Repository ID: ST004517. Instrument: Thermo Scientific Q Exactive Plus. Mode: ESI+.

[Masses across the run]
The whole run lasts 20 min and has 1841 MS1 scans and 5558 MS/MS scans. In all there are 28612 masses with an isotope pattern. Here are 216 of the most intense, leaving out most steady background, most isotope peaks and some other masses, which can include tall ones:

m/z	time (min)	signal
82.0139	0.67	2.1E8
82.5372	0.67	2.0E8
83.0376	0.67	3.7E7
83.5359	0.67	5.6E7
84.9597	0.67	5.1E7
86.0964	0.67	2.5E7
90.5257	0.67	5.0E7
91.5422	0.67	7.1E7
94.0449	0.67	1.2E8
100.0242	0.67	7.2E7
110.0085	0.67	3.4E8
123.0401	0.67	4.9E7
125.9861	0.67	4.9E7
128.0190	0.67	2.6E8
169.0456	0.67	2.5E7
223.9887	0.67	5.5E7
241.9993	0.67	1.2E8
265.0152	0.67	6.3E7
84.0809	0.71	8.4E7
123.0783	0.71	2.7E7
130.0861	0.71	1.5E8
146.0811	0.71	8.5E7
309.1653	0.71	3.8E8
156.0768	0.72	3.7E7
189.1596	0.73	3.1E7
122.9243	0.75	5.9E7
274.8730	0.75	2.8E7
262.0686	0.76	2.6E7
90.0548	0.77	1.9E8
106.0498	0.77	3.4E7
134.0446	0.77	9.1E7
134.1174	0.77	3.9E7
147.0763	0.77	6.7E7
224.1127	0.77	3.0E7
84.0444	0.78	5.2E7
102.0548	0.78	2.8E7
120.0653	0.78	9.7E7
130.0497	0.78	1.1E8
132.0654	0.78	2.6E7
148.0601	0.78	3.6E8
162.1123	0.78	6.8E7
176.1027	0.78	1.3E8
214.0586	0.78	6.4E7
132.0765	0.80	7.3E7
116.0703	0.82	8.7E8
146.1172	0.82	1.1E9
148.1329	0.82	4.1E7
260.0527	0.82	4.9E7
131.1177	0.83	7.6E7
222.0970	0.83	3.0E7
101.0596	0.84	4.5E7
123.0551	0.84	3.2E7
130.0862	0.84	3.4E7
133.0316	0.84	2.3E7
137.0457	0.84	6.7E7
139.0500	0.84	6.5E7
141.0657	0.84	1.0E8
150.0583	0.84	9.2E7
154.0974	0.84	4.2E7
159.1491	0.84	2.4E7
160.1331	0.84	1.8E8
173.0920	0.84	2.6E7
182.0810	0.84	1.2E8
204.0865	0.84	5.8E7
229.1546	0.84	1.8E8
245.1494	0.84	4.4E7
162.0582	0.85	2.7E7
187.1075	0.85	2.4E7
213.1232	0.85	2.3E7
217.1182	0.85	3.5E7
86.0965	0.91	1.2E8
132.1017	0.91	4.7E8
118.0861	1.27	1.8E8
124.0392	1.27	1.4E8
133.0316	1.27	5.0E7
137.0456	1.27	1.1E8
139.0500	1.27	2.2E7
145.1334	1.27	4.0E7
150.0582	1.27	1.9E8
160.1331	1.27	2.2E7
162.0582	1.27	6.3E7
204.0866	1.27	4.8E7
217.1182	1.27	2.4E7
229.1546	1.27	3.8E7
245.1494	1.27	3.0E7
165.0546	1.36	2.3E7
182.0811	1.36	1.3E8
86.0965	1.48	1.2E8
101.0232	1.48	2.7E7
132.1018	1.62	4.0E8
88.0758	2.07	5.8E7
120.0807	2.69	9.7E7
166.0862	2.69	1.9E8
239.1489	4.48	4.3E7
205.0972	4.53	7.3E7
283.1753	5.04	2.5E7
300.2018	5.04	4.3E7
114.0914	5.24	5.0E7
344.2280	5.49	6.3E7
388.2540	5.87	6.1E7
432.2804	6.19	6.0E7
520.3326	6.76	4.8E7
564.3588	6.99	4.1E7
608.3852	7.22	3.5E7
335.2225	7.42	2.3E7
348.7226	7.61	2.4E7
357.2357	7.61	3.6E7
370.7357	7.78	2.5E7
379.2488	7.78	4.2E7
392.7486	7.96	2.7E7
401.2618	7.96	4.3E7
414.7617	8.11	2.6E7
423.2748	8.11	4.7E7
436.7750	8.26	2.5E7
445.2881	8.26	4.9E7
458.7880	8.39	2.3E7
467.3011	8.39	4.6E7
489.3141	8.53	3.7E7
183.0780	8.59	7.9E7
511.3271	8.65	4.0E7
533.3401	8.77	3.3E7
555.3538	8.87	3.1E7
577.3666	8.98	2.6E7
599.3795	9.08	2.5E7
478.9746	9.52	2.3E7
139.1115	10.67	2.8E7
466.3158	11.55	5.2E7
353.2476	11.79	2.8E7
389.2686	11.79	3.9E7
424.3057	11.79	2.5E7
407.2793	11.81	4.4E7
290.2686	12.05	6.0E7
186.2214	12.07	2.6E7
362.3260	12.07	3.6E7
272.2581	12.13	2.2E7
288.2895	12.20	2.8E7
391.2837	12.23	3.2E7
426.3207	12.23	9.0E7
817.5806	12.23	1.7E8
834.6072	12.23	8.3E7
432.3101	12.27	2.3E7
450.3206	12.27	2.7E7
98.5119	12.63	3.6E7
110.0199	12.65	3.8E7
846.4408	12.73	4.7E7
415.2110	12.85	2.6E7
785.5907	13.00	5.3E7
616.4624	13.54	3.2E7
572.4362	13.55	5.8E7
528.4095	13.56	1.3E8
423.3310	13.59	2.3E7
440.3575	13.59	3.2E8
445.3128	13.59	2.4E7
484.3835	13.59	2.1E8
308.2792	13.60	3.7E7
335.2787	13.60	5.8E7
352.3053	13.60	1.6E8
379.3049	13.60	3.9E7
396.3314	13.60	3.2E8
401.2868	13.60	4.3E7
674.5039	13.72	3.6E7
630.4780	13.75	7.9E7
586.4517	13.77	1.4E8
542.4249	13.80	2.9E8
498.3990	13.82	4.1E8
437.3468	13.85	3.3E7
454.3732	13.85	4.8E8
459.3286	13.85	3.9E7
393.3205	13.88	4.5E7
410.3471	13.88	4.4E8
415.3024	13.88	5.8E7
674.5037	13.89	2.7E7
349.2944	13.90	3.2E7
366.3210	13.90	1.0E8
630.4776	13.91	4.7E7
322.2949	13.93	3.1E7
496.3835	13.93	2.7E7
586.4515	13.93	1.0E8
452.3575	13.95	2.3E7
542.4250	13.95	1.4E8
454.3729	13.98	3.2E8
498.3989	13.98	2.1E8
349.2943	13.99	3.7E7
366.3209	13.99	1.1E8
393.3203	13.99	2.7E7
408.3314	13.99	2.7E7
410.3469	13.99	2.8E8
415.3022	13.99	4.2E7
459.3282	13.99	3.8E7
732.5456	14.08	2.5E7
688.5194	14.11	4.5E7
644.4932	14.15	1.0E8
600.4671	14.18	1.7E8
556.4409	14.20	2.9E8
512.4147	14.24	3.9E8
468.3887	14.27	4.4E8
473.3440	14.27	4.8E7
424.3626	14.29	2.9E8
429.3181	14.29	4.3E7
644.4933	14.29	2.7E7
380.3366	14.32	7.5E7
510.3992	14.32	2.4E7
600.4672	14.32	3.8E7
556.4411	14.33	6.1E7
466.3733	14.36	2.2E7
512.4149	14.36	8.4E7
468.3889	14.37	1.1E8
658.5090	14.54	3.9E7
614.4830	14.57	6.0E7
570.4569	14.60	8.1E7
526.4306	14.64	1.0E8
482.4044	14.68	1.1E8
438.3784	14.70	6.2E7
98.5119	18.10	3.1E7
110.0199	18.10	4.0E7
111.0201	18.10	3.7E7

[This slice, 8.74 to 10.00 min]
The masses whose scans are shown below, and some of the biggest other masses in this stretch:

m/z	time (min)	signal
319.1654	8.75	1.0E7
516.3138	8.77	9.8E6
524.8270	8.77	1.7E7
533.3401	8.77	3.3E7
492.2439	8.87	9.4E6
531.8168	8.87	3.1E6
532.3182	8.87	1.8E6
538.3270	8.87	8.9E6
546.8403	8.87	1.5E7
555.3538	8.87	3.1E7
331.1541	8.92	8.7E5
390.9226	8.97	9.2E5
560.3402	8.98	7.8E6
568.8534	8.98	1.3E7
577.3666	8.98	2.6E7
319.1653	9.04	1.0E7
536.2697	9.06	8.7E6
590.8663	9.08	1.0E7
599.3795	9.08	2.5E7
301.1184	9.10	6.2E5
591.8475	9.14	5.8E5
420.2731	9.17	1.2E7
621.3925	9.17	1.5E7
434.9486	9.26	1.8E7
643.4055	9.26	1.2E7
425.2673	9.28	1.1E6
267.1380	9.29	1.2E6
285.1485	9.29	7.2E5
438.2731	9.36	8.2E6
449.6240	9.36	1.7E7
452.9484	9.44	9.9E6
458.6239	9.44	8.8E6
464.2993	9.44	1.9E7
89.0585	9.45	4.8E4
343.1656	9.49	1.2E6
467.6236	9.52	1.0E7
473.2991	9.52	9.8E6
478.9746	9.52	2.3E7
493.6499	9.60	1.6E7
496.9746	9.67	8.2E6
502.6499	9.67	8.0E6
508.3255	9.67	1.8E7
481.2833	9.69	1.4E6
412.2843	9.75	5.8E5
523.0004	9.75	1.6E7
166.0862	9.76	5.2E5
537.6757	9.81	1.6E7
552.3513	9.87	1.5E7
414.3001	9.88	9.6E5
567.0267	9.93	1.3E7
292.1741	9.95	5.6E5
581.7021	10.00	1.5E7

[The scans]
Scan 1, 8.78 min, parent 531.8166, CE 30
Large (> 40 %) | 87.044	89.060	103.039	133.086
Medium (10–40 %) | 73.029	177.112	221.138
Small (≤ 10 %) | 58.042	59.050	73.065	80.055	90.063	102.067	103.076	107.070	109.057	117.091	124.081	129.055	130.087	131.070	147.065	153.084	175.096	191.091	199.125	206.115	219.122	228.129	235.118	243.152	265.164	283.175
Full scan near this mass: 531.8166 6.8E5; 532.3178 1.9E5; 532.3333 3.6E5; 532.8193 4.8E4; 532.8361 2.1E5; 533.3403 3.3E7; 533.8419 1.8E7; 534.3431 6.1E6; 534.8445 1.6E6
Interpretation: Low-mass fragments fit 131.070 C6H11O3+, 103.039 C4H7O3+, 89.060 C4H9O2+, 87.044 C4H7O2+, 73.065 C4H9O+, 73.029 C3H5O2+, 59.050 C3H7O+. Commonly read as 89.060 (polyethylene glycol unit), though other structures fit.

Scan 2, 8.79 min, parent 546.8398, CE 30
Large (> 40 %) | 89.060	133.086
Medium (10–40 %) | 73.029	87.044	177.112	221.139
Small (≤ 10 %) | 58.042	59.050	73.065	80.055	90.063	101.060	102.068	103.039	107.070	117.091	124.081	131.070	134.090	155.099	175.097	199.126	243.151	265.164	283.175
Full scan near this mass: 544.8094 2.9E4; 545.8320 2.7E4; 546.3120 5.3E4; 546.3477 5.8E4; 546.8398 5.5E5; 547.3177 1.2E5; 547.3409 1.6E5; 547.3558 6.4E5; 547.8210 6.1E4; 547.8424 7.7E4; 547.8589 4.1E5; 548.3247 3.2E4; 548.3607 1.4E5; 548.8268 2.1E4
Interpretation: Reads as multiply charged ion. Another ion of the same compound would help confirm this. The spectrum may be mixed.

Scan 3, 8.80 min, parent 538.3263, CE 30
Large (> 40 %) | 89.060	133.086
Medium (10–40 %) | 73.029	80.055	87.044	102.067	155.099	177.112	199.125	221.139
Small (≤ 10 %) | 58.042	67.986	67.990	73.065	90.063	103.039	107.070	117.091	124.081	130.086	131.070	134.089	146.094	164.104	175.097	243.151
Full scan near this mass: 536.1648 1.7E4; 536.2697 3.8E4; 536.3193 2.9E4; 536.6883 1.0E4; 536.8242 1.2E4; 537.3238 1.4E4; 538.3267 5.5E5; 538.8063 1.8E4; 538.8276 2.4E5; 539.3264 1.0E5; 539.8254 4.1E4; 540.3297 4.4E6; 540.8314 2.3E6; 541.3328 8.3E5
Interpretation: Reads as multiply charged ion. Another ion of the same compound would help confirm this.

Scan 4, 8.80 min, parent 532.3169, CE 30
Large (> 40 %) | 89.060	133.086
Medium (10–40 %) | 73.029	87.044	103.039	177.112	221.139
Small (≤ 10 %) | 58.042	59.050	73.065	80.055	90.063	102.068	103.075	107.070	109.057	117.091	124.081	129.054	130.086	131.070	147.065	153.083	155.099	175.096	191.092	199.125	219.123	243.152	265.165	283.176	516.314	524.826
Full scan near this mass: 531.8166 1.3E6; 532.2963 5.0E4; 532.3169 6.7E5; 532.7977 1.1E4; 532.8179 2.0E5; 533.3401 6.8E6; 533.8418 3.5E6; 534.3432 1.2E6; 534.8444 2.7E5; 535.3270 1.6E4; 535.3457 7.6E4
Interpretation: Low-mass fragments fit 131.070 C6H11O3+, 103.039 C4H7O3+, 89.060 C4H9O2+, 87.044 C4H7O2+, 73.065 C4H9O+, 73.029 C3H5O2+. Commonly read as 89.060 (polyethylene glycol unit), though other structures fit. The spectrum may be mixed.

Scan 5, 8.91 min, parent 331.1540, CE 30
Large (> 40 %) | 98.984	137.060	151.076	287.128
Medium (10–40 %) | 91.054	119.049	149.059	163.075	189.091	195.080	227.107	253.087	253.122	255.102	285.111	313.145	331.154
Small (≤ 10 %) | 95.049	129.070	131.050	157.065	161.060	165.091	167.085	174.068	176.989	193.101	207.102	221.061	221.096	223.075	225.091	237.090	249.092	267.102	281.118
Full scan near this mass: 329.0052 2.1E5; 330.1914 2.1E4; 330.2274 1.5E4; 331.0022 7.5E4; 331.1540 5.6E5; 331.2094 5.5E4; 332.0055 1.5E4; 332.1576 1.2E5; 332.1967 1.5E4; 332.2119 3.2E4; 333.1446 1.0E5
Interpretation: Ion formula C19H23O5+; adduct and structure open.
Peak assignments:
  91.054 C7H7+
  119.049 C8H7O+
  129.070 C10H9+
  137.060 C8H9O2+
  149.059 C9H9O2+
  151.076 C9H11O2+
  157.065 C11H9O+
  161.060 C10H9O2+
  163.075 C10H11O2+
  167.085 C13H11+
  189.091 C12H13O2+
  193.101 C15H13+
  195.080 C14H11O+
  207.102 C12H15O3+
  221.096 C16H13O+
  225.091 C15H13O2+
  227.107 C15H15O2+
  253.087 C16H13O3+
  253.122 C17H17O2+ loss of C2H6O3
  255.102 C16H15O3+ loss of C3H8O2
  267.102 C17H15O3+
  281.118 C18H17O3+
  285.111 C17H17O4+ loss of C2H6O
  287.128 C17H19O4+ loss of C2H4O
  331.154 C19H23O5+ (precursor)

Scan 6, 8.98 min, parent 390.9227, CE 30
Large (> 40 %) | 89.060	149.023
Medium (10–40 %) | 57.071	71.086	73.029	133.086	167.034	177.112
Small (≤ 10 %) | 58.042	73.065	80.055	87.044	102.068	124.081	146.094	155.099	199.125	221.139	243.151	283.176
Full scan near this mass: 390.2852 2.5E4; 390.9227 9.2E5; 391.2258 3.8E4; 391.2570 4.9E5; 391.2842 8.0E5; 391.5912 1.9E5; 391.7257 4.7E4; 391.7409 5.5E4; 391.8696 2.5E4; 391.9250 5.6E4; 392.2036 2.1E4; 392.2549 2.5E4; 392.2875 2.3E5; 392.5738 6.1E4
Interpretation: Low-mass fragments fit 89.060 C4H9O2+, 87.044 C4H7O2+, 73.029 C3H5O2+, 71.086 C5H11+, 57.071 C4H9+. Commonly read as 89.060 (polyethylene glycol unit), though other structures fit. The spectrum may be mixed.

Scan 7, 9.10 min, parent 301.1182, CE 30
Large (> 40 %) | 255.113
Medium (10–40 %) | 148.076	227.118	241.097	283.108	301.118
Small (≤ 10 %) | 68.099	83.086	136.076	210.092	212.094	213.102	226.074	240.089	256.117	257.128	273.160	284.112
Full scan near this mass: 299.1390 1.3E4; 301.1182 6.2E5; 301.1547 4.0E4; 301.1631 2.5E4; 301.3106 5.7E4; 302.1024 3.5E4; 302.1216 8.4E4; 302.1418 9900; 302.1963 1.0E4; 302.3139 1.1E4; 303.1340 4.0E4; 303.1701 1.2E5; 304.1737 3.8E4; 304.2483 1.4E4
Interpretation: C16H17N2O4+; most likely C16H16N2O4 as [M+H]+. No structure assigned.
Peak assignments:
  148.076 C9H10NO+
  227.118 C14H15N2O+ loss of C2H2O3
  241.097 C14H13N2O2+ loss of C2H4O2
  255.113 C15H15N2O2+ loss of CH2O2
  283.108 C16H15N2O3+ loss of H2O
  301.118 C16H17N2O4+ (precursor)

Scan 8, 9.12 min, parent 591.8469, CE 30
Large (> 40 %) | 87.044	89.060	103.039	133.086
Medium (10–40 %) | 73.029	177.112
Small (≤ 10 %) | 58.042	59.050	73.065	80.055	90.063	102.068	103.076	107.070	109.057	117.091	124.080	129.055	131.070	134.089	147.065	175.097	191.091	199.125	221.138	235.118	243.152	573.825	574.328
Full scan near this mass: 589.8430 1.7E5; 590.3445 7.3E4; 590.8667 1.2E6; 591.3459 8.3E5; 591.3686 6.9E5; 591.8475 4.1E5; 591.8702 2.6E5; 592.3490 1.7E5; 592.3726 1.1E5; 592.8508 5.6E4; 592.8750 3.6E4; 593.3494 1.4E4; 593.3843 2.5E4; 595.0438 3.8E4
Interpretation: Low-mass fragments fit 147.065 C6H11O4+, 131.070 C6H11O3+, 103.039 C4H7O3+, 89.060 C4H9O2+, 87.044 C4H7O2+, 73.065 C4H9O+, 73.029 C3H5O2+, 59.050 C3H7O+. Commonly read as 89.060 (polyethylene glycol unit), though other structures fit. The spectrum may be mixed.

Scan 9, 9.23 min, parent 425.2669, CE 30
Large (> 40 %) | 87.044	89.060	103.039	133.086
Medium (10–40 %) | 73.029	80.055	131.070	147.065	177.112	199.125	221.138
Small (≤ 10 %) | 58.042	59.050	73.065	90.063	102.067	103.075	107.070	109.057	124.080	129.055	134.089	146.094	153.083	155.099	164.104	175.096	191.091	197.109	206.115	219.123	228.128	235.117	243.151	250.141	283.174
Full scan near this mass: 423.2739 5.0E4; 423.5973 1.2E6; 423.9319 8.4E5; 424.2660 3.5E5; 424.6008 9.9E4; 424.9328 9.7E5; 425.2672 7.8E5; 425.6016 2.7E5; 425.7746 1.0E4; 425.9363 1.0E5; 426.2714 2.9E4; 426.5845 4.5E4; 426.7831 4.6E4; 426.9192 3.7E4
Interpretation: Low-mass fragments fit 147.065 C6H11O4+, 131.070 C6H11O3+, 129.055 C6H9O3+, 103.039 C4H7O3+, 89.060 C4H9O2+, 87.044 C4H7O2+, 73.065 C4H9O+, 73.029 C3H5O2+, 59.050 C3H7O+. Commonly read as 89.060 (polyethylene glycol unit), though other structures fit. Candidate ion formulas, none certain: C20H42O7P+, score 0.27. The spectrum may be mixed.

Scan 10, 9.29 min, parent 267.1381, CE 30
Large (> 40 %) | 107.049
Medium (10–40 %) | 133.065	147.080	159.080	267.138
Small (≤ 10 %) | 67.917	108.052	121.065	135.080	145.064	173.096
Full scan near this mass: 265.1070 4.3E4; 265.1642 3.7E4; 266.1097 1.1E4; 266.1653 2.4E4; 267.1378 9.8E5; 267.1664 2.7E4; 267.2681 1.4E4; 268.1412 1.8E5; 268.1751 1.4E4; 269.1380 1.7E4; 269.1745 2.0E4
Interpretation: Ion formula C18H19O2+; adduct and structure open.
Peak assignments:
  107.049 C7H7O+
  121.065 C8H9O+
  133.065 C9H9O+
  135.080 C9H11O+
  147.080 C10H11O+
  159.080 C11H11O+
  173.096 C12H13O+ loss of C6H6O
  267.138 C18H19O2+ (precursor)

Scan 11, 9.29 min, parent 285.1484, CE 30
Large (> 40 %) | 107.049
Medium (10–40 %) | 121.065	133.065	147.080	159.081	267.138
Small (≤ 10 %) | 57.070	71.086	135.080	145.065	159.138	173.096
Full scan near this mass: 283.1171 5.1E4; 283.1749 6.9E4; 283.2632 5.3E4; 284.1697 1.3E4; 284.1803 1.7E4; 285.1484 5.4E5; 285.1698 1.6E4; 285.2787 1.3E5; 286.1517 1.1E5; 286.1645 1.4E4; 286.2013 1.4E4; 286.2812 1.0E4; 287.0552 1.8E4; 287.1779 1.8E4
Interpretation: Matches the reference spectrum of Enterodiol. Formula C18H22O4, ion [M+H-H2O]+, structure C(O)C(Cc1cccc(O)c1)C(CO)Cc1cccc(O)c1.
Peak assignments:
  107.049 C7H7O+ from *Cc1cccc(O)c1
  121.065 C8H9O+
  133.065 C9H9O+
  135.080 C9H11O+
  145.065 C10H9O+
  147.080 C10H11O+
  159.081 C11H11O+
  173.096 C12H13O+
  267.138 C18H19O2+ loss of H2O

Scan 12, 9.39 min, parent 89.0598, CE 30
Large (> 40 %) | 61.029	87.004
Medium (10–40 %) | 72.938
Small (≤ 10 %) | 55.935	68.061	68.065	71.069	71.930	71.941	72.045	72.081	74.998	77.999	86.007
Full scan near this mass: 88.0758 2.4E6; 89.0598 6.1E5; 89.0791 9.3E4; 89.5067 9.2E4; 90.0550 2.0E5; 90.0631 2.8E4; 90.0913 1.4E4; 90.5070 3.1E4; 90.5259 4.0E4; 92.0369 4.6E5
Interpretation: Tentative composition C4H9O2+. May be an in-source fragment. Much of the strong signal is not assigned to this ion.

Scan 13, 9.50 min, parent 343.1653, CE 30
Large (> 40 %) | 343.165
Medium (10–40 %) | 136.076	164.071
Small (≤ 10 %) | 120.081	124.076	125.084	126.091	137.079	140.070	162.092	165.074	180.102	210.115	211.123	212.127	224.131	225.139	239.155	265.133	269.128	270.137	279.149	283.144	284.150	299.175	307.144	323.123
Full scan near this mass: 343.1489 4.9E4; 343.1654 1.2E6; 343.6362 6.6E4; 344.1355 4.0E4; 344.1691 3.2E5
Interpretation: Ion formula C19H23N2O4+; adduct and structure open. May be an in-source fragment.
Peak assignments:
  120.081 C8H10N+
  124.076 C7H10NO+
  136.076 C8H10NO+
  162.092 C10H12NO+
  164.071 C9H10NO2+
  180.102 C10H14NO2+
  211.123 C14H15N2+
  225.139 C15H17N2+
  239.155 C16H19N2+
  265.133 C17H17N2O+ loss of C2H6O3
  269.128 C16H17N2O2+ loss of C3H6O2
  283.144 C17H19N2O2+ loss of C2H4O2
  343.165 C19H23N2O4+ (precursor)

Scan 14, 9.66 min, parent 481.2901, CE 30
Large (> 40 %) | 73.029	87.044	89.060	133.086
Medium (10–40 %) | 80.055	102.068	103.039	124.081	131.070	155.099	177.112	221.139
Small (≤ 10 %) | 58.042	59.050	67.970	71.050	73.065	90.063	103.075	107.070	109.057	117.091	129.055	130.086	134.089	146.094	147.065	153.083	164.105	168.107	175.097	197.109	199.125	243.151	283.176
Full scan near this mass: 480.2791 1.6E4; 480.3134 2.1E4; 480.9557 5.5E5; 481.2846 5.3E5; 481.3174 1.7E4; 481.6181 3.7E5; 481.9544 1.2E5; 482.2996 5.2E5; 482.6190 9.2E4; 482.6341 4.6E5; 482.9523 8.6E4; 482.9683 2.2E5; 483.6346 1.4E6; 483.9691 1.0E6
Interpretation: Low-mass fragments fit 131.070 C6H11O3+, 129.055 C6H9O3+, 103.039 C4H7O3+, 89.060 C4H9O2+, 87.044 C4H7O2+, 73.065 C4H9O+, 73.029 C3H5O2+, 59.050 C3H7O+. Commonly read as 89.060 (polyethylene glycol unit), though other structures fit.

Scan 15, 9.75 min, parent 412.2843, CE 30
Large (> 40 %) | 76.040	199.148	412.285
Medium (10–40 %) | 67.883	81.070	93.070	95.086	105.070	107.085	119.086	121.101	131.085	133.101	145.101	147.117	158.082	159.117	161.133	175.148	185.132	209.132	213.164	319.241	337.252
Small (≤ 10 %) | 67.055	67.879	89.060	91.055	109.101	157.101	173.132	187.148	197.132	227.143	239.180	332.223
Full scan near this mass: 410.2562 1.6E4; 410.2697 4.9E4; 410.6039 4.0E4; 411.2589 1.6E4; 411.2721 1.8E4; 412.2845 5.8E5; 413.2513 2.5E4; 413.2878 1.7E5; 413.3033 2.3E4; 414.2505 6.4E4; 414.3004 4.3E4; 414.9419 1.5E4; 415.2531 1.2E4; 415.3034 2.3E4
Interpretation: Level 3: related to the [M+H-2H2O]+ ion of Glycoursodeoxycholic acid, CC(CCC(=O)NCC(=O)O)C1CCC2C3C(O)CC4CC(O)CCC4(C)C3CCC12C, with -H2 (-2.0157 Da). Ion formula C26H38NO3+. The link is tentative.
Peak assignments:
  67.055 C5H7+
  76.040 C2H6NO2+
  81.070 C6H9+
  91.055 C7H7+
  93.070 C7H9+
  95.086 C7H11+
  105.070 C8H9+
  107.085 C8H11+
  109.101 C8H13+
  119.086 C9H11+
  121.101 C9H13+
  131.085 C10H11+
  145.101 C11H13+
  147.117 C11H15+
  157.101 C12H13+
  158.082 C7H12NO3+
  159.117 C12H15+
  161.133 C12H17+
  173.132 C13H17+
  175.148 C13H19+
  185.132 C14H17+
  187.148 C14H19+
  197.132 C15H17+
  199.148 C15H19+
  209.132 C16H17+
  213.164 C16H21+
  227.143 C16H19O+
  239.180 C18H23+
  319.241 C24H31+ loss of C2H7NO3
  337.252 C24H33O+ loss of C2H5NO2
  412.285 C26H38NO3+ (precursor)

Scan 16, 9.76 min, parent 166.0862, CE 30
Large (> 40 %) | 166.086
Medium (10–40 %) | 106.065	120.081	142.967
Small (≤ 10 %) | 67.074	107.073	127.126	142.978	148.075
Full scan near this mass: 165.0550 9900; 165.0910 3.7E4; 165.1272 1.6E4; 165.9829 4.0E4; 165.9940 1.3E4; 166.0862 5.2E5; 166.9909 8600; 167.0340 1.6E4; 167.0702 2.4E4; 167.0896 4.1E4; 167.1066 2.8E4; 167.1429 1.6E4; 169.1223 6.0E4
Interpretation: C9H12NO2+; most likely C9H11NO2 as [M+H]+. No structure assigned.
Structure candidates for C9H11NO2 [M+H]+, most likely first:
  3-(4-Aminophenyl)propionic acid, Nc1ccc(CCC(=O)O)cc1: 0.42
  3-(3-aminophenyl)propanoic acid, Nc1cccc(CCC(=O)O)c1: 0.03
  not listed: 0.55
Peak assignments:
  106.065 C7H8N+ loss of C2H4O2
  107.073 C7H9N+•
  120.081 C8H10N+ loss of CH2O2
  148.075 C9H10NO+ loss of H2O
  166.086 C9H12NO2+ (precursor)

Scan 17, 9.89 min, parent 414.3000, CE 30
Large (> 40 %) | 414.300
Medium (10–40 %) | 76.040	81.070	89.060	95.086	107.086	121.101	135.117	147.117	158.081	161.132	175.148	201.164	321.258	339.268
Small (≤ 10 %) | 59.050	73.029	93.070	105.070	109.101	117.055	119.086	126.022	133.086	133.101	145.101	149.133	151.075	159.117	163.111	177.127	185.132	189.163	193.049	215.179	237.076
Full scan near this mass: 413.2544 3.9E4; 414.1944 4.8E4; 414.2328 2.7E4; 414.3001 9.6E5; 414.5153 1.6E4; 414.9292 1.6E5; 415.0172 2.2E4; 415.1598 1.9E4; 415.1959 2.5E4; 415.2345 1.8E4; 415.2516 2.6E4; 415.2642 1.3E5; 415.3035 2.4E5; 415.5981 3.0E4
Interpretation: Glycoursodeoxycholic acid, CC(CCC(=O)NCC(=O)O)C1CCC2C3C(O)CC4CC(O)CCC4(C)C3CCC12C or a close isomer (C26H43NO5, [M+H-2H2O]+).
Structure candidates for C26H43NO5 [M+H-2H2O]+, most likely first:
  Glycoursodeoxycholic acid, CC(CCC(=O)NCC(=O)O)C1CCC2C3C(O)CC4CC(O)CCC4(C)C3CCC12C: 0.40
  glycodeoxycholic acid, CC(CCC(=O)NCC(=O)O)C1CCC2C3CCC4CC(O)CCC4(C)C3CC(O)C12C: 0.03
  Glycohyodeoxycholic acid, CC(CCC(=O)NCC(=O)O)C1CCC2C3CC(O)C4CC(O)CCC4(C)C3CCC12C: 0.03
  not listed: 0.54
Peak assignments:
  59.050 C3H7O+
  73.029 C3H5O2+
  76.040 C2H6NO2+
  81.070 C6H9+
  93.070 C7H9+
  95.086 C7H11+
  105.070 C8H9+
  107.086 C8H11+
  109.101 C8H13+
  117.055 C5H9O3+
  119.086 C9H11+
  121.101 C9H13+
  135.117 C10H15+
  145.101 C11H13+
  147.117 C11H15+
  149.133 C11H17+
  151.075 C9H11O2+
  158.081 C7H12NO3+
  159.117 C12H15+
  161.132 C12H17+
  163.111 C11H15O+
  175.148 C13H19+
  177.127 C12H17O+
  185.132 C14H17+
  189.163 C14H21+
  201.164 C15H21+
  215.179 C16H23+
  321.258 C24H33+ loss of C2H7NO3
  339.268 C24H35O+ loss of C2H5NO2
  414.300 C26H40NO3+ (precursor)

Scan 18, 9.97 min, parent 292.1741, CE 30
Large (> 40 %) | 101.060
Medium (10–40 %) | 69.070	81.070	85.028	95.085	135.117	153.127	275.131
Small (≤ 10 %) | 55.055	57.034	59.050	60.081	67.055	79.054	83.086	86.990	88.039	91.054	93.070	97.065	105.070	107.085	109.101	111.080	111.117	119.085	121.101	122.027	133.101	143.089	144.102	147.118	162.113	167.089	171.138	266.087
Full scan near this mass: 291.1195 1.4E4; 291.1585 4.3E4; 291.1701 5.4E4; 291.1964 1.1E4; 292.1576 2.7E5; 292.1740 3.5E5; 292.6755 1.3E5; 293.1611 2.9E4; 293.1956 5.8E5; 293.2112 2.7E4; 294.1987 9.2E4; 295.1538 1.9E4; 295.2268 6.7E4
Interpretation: Low-mass fragments fit 153.127 C10H17O+, 144.102 C7H14NO2+, 135.117 C10H15+, 107.085 C8H11+, 101.060 C5H9O2+, 97.065 C6H9O+, 95.085 C7H11+, 93.070 C7H9+, 91.054 C7H7+, 88.039 C3H6NO2+, 85.028 C4H5O2+, 81.070 C6H9+, 79.054 C6H7+, 69.070 C5H9+, 67.055 C5H7+, 60.081 C3H10N+. Commonly read as 85.028 (the acylcarnitine marker), though other structures fit. Candidate ion formulas, none certain: C13H26NO6+, score 0.40. The spectrum may be mixed.

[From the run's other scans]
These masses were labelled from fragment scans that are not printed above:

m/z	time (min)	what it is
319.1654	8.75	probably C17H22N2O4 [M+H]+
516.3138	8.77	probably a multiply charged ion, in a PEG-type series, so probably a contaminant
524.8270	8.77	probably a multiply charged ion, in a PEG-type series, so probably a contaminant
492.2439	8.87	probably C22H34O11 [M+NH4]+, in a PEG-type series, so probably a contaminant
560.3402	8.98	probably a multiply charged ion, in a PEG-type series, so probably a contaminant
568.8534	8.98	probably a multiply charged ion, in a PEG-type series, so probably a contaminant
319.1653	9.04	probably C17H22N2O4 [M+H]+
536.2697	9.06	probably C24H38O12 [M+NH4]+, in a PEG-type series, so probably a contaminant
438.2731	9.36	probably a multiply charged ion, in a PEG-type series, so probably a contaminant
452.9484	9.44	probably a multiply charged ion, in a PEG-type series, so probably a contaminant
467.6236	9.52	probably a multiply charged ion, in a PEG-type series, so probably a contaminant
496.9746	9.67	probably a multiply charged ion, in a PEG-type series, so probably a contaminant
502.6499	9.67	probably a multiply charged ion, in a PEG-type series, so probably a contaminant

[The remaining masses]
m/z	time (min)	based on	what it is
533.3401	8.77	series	likely an ethoxylated polymer, in a series with steps of C2H4O
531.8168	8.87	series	likely an ethoxylated polymer, in a series with steps of C2H4O
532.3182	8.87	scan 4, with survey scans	probably an isotope peak of 531.8168
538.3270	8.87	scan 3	probably a multiply charged ion, in a PEG-type series, so probably a contaminant
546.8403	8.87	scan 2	probably a multiply charged ion, in a PEG-type series, so probably a contaminant
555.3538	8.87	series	likely an ethoxylated polymer, in a series with steps of C2H4O
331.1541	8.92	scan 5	C19H23O5+
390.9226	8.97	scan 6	unknown
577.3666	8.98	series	likely an ethoxylated polymer, in a series with steps of C2H4O
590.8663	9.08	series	likely an ethoxylated polymer, in a series with steps of C2H4O
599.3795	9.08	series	likely an ethoxylated polymer, in a series with steps of C2H4O
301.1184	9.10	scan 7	probably C16H16N2O4 [M+H]+
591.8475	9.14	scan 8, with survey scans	probably an isotope peak of 591.3458
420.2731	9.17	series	likely an ethoxylated polymer, in a series with steps of C2H4O
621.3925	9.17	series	likely an ethoxylated polymer, in a series with steps of C2H4O
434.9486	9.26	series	likely an ethoxylated polymer, in a series with steps of C2H4O
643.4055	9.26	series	likely an ethoxylated polymer, in a series with steps of C2H4O
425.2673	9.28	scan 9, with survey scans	probably an isotope peak of 424.9329
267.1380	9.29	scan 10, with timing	probably [M+H-2H2O]+ of the molecule that gives 285.1485 (putatively Enterodiol)
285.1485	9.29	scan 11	putatively Enterodiol, C18H22O4 [M+H-H2O]+
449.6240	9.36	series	likely an ethoxylated polymer, in a series with steps of C2H4O
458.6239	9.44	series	likely an ethoxylated polymer, in a series with steps of C2H4O
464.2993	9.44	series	likely an ethoxylated polymer, in a series with steps of C2H4O
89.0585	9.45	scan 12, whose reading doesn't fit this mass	unknown
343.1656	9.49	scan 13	probably C19H23N2O4+
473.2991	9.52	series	likely an ethoxylated polymer, in a series with steps of C2H4O
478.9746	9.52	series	likely an ethoxylated polymer, in a series with steps of C2H4O
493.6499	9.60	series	likely an ethoxylated polymer, in a series with steps of C2H4O
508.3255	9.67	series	likely an ethoxylated polymer, in a series with steps of C2H4O
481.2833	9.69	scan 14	unknown
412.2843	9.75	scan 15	C26H38NO3+
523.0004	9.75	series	likely an ethoxylated polymer, in a series with steps of C2H4O
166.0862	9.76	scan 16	probably C9H11NO2 [M+H]+
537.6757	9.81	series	likely an ethoxylated polymer, in a series with steps of C2H4O
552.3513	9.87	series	likely an ethoxylated polymer, in a series with steps of C2H4O
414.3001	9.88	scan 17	Glycoursodeoxycholic acid or an isomer, C26H43NO5 [M+H-2H2O]+
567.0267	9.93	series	likely an ethoxylated polymer, in a series with steps of C2H4O
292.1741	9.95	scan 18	unknown
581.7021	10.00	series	likely an ethoxylated polymer, in a series with steps of C2H4O

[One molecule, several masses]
- At 9.29 min, 2 masses probably come from one molecule, putatively Enterodiol (C18H22O4): 285.1485 [M+H-H2O]+ and 267.1380 [M+H-2H2O]+.